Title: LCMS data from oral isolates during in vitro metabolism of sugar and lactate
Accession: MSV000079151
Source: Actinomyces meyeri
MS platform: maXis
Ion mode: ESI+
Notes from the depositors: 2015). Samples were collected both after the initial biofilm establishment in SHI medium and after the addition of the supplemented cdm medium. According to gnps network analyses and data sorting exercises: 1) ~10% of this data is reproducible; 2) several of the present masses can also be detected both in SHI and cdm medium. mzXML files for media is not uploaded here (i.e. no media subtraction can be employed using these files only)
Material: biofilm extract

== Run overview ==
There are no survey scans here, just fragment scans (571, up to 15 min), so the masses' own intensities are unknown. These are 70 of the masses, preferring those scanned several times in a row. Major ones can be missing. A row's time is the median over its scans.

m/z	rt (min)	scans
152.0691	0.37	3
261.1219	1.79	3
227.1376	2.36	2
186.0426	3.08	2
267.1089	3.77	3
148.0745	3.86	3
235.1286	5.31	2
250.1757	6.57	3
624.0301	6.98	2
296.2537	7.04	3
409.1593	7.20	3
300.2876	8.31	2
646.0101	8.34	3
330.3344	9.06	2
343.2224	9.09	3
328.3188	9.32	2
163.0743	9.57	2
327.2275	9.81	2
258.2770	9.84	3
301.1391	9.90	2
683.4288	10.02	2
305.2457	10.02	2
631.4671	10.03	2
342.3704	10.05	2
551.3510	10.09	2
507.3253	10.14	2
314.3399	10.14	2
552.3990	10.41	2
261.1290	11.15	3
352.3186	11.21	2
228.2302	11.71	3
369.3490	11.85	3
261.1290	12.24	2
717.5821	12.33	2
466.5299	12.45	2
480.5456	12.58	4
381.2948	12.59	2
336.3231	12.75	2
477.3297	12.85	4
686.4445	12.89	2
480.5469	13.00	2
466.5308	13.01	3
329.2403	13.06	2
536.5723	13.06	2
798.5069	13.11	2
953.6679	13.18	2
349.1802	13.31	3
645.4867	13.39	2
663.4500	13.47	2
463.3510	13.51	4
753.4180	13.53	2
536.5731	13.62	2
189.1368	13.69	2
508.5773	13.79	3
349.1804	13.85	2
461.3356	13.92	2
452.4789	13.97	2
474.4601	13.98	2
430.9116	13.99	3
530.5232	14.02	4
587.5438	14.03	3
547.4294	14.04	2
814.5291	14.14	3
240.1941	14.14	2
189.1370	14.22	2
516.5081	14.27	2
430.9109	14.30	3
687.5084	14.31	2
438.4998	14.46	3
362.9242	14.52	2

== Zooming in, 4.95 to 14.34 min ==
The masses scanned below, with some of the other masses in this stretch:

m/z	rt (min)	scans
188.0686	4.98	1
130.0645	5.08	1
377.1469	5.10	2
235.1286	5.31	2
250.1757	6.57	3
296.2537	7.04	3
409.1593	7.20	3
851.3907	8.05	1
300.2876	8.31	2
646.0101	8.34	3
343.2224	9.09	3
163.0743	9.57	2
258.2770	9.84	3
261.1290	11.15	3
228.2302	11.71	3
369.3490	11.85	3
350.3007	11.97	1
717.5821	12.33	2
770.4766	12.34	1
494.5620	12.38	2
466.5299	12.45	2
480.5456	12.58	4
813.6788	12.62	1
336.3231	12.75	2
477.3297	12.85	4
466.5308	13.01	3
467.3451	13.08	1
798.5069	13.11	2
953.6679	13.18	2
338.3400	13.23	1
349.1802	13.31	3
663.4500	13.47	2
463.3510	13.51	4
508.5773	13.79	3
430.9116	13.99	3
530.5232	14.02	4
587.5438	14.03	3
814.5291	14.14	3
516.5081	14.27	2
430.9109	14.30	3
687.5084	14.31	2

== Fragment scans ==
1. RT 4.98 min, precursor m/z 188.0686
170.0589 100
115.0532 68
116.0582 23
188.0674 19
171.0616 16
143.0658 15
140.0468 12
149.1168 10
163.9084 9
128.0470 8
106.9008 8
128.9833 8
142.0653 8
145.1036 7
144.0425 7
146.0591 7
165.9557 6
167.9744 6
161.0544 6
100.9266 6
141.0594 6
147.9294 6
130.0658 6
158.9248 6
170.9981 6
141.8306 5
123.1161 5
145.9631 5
Tentative composition C9H11NNaO2+. This ion alone may not settle the call. (p = 0.70).
Fragment ions:
188.0674: precursor
170.0589: C9H9NNaO+ (H2O lost)
140.0468: C8H7NNa+ (CH4O2 lost)
130.0658: C9H8N+
128.0470: C7H7NNa+ (C2H4O2 lost)

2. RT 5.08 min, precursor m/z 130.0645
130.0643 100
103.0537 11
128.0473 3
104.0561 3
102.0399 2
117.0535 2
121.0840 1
Composition C9H8N+; not identified further. A better scan would help confirm this. (p = 0.98).
Fragment ions:
130.0643: precursor
103.0537: C8H7+ (HCN lost)

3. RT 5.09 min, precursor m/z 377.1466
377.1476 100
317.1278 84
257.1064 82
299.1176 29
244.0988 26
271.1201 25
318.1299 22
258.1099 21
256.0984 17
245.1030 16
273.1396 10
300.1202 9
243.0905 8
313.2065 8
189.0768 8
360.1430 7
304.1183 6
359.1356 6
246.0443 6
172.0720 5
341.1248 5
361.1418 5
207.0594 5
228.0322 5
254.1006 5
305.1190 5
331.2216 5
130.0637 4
Ion C22H21N2O4+, likely [M+H]+ of C22H20N2O4; structure open. (p = 0.93). Class: Indoles and derivatives.
Candidates for C22H20N2O4 [M+H]+, with the chance of each:
O=C(O)CCc1c(-c2[nH]c3ccccc3c2CCC(=O)O)[nH]c2ccccc12 (in silico) (0.11)
not listed (0.89)
Fragment ions:
377.1476: precursor
359.1356: C22H19N2O3+ (H2O lost)
341.1248: C22H17N2O2+ (2 H2O lost)
317.1278: C20H17N2O2+ (C2H4O2 lost)
305.1190: C20H17O3+ (C2H4N2O lost)
299.1176: C20H15N2O+ (C2H6O3 lost)
273.1396: C19H17N2+
257.1064: C18H13N2+
243.0905: C17H11N2+
130.0637: C9H8N+

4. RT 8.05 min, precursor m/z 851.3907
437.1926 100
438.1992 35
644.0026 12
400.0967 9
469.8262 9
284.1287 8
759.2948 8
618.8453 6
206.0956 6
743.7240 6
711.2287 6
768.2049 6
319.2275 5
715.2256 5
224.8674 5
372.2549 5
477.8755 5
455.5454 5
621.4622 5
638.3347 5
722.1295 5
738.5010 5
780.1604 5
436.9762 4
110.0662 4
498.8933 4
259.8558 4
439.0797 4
Tentative composition C48H60NaO12+. A better scan would help confirm this. (p = 0.75)

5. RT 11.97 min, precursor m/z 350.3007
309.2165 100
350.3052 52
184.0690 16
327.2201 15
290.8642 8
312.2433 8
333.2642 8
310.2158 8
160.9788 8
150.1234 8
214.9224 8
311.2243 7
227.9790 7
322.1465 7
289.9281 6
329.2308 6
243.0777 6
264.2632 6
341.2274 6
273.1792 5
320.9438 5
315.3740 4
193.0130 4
Tentative composition C20H41NNaO2+. This ion alone may not settle the call. Some main peaks are unassigned, so the spectrum may be mixed.

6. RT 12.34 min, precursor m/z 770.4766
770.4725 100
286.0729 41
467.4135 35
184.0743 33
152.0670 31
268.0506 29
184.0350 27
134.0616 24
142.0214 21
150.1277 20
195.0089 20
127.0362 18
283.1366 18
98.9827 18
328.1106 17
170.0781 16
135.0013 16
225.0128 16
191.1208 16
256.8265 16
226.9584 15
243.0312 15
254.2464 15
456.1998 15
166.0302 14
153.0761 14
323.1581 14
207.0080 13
Lipid: PC 36:10 (C44H68NO8P, [M+H]+). Sum composition; the individual chains are not resolved.
Fragment ions:
770.4725: precursor
467.4135: C29H55O4+
286.0729: C15H12NO5+
254.2464: C16H32NO+
225.0128: C6H10O7P+
184.0350: C4H11NO5P+
153.0761: C5H13O5+
150.1277: C10H16N+
134.0616: C8H8NO+
98.9827: H4O4P+

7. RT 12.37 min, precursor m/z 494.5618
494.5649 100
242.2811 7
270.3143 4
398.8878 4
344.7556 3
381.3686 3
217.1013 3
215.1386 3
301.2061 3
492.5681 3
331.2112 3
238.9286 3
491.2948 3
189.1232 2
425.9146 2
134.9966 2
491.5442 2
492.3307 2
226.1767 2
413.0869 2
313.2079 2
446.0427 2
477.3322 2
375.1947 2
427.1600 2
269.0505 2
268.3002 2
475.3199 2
Tentative composition C34H72N+. A better scan would help confirm this.

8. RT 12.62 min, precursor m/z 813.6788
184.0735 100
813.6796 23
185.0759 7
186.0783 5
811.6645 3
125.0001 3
SM 42:2;O2, C47H93N2O6P, [M+H]+ (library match).
Fragment ions:
813.6796: precursor
125.0001: C2H6O4P+

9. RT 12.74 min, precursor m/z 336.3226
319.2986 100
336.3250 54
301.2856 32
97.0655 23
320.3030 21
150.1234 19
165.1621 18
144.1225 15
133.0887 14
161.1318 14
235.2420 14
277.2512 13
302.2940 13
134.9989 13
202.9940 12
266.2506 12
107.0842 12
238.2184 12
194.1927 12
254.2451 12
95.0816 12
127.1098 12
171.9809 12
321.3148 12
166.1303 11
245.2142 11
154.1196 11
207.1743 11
Losses from the precursor: H2O + NH3 to 301.2856.

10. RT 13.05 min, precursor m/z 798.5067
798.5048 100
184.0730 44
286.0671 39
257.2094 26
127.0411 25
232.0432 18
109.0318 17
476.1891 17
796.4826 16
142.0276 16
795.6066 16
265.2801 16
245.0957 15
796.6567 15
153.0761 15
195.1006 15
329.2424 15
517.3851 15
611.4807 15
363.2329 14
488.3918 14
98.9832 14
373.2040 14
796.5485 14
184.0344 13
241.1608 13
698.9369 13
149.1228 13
Level 3: PC 38:10 | C46H72NO8P | [M+H]+. Only the total of carbons and double bonds is known.
Fragment ions:
798.5048: precursor
257.2094: C15H29O3+
241.1608: C17H21O+
195.1006: C11H15O3+
184.0730: C5H15NO4P+
184.0344: C4H11NO5P+
153.0761: C5H13O5+
98.9832: H4O4P+

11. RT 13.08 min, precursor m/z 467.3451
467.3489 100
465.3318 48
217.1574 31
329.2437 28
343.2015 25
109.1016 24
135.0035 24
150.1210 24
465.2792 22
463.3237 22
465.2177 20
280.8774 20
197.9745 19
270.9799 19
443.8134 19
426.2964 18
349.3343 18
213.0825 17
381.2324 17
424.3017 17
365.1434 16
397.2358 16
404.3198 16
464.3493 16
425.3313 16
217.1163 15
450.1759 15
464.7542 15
Losses from the precursor: C2H2O to 425.3313. Low-mass fragments fit 109.1016 C8H13+.

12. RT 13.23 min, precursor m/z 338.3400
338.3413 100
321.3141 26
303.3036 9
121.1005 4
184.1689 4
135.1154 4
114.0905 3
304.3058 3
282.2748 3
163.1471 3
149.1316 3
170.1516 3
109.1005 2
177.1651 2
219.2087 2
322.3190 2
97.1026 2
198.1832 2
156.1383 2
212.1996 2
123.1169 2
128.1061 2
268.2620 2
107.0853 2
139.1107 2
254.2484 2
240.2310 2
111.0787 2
C22H43NO, [M+H]+: FA 22:1 amide or an isomer (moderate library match).
Fragment ions:
338.3413: precursor
321.3141: C22H41O+ (NH3 lost)
303.3036: C22H39+ (H2O + NH3 lost)
268.2620: C17H34NO+ (C5H10 lost)
254.2484: C16H32NO+ (C6H12 lost)
240.2310: C15H30NO+ (C7H14 lost)
212.1996: C13H26NO+
198.1832: C12H24NO+
184.1689: C11H22NO+
177.1651: C13H21+
170.1516: C10H20NO+
163.1471: C12H19+
156.1383: C9H18NO+
149.1316: C11H17+
139.1107: C9H15O+
135.1154: C10H15+
128.1061: C7H14NO+
123.1169: C9H15+
121.1005: C9H13+
114.0905: C6H12NO+
109.1005: C8H13+
97.1026: C7H13+

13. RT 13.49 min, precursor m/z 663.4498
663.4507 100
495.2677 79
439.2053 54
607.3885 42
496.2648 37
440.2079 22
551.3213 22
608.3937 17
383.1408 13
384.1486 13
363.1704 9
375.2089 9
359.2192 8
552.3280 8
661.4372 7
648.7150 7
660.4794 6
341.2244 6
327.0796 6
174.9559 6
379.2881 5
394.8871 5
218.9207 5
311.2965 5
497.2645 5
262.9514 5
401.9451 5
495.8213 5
[M+H]+ of C42H63O4P. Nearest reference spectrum Tris(2,4-di-tert-butylphenyl)phosphate, CC(C)(C)c1ccc(OP(=O)(Oc2ccc(C(C)(C)C)cc2C(C)(C)C)Oc2ccc(C(C)(C)C)cc2C(C)(C)C)c(C(C)(C)C)c1; the fit is partial, so an isomer is as likely.
Fragment ions:
663.4507: precursor
607.3885: C38H56O4P+ (C4H8 lost)
495.2677: C30H40O4P+
439.2053: C26H32O4P+
383.1408: C22H24O4P+

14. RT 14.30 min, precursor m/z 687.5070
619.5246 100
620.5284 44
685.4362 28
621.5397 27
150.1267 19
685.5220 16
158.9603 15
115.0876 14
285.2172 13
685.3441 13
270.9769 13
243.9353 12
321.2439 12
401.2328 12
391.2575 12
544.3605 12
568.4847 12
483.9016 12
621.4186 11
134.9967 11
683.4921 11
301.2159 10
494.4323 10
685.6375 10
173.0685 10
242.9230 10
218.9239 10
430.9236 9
Low-mass fragments fit 115.0876 C5H11N2O+.

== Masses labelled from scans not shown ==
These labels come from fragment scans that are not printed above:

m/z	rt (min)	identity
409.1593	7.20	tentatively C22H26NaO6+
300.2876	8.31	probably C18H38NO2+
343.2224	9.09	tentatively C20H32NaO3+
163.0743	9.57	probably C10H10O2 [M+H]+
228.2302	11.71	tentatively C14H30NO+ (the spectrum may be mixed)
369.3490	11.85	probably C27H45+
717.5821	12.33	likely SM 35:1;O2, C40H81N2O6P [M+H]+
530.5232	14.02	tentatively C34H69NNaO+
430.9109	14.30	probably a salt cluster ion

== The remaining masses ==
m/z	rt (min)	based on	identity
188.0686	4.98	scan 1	tentatively C9H11NNaO2+
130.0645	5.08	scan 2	probably C9H8N+
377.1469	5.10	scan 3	probably C22H20N2O4 [M+H]+
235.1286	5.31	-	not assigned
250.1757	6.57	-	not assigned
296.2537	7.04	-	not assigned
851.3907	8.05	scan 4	tentatively C48H60NaO12+
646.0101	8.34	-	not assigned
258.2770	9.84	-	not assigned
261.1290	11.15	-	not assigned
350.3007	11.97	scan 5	tentatively C20H41NNaO2+ (the spectrum may be mixed)
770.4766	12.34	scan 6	PC 36:10, C44H68NO8P [M+H]+
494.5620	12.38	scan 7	tentatively C34H72N+
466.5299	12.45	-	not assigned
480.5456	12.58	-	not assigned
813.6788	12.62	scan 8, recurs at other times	putatively SM 42:2;O2, C47H93N2O6P [M+H]+ (perhaps background, or a peak's tail)
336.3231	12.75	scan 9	not assigned
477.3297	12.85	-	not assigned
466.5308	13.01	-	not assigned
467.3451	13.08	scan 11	not assigned
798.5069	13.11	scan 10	PC 38:10, C46H72NO8P [M+H]+
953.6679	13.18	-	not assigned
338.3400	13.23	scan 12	tentatively FA 22:1 amide or an isomer, C22H43NO [M+H]+, usually a lab contaminant
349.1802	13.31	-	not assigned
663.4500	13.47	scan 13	tentatively Tris(2,4-di-tert-butylphenyl)phosphate or an isomer, C42H63O4P [M+H]+, usually a lab contaminant
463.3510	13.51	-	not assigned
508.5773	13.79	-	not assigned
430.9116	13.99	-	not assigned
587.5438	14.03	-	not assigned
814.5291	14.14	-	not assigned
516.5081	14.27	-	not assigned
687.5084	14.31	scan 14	not assigned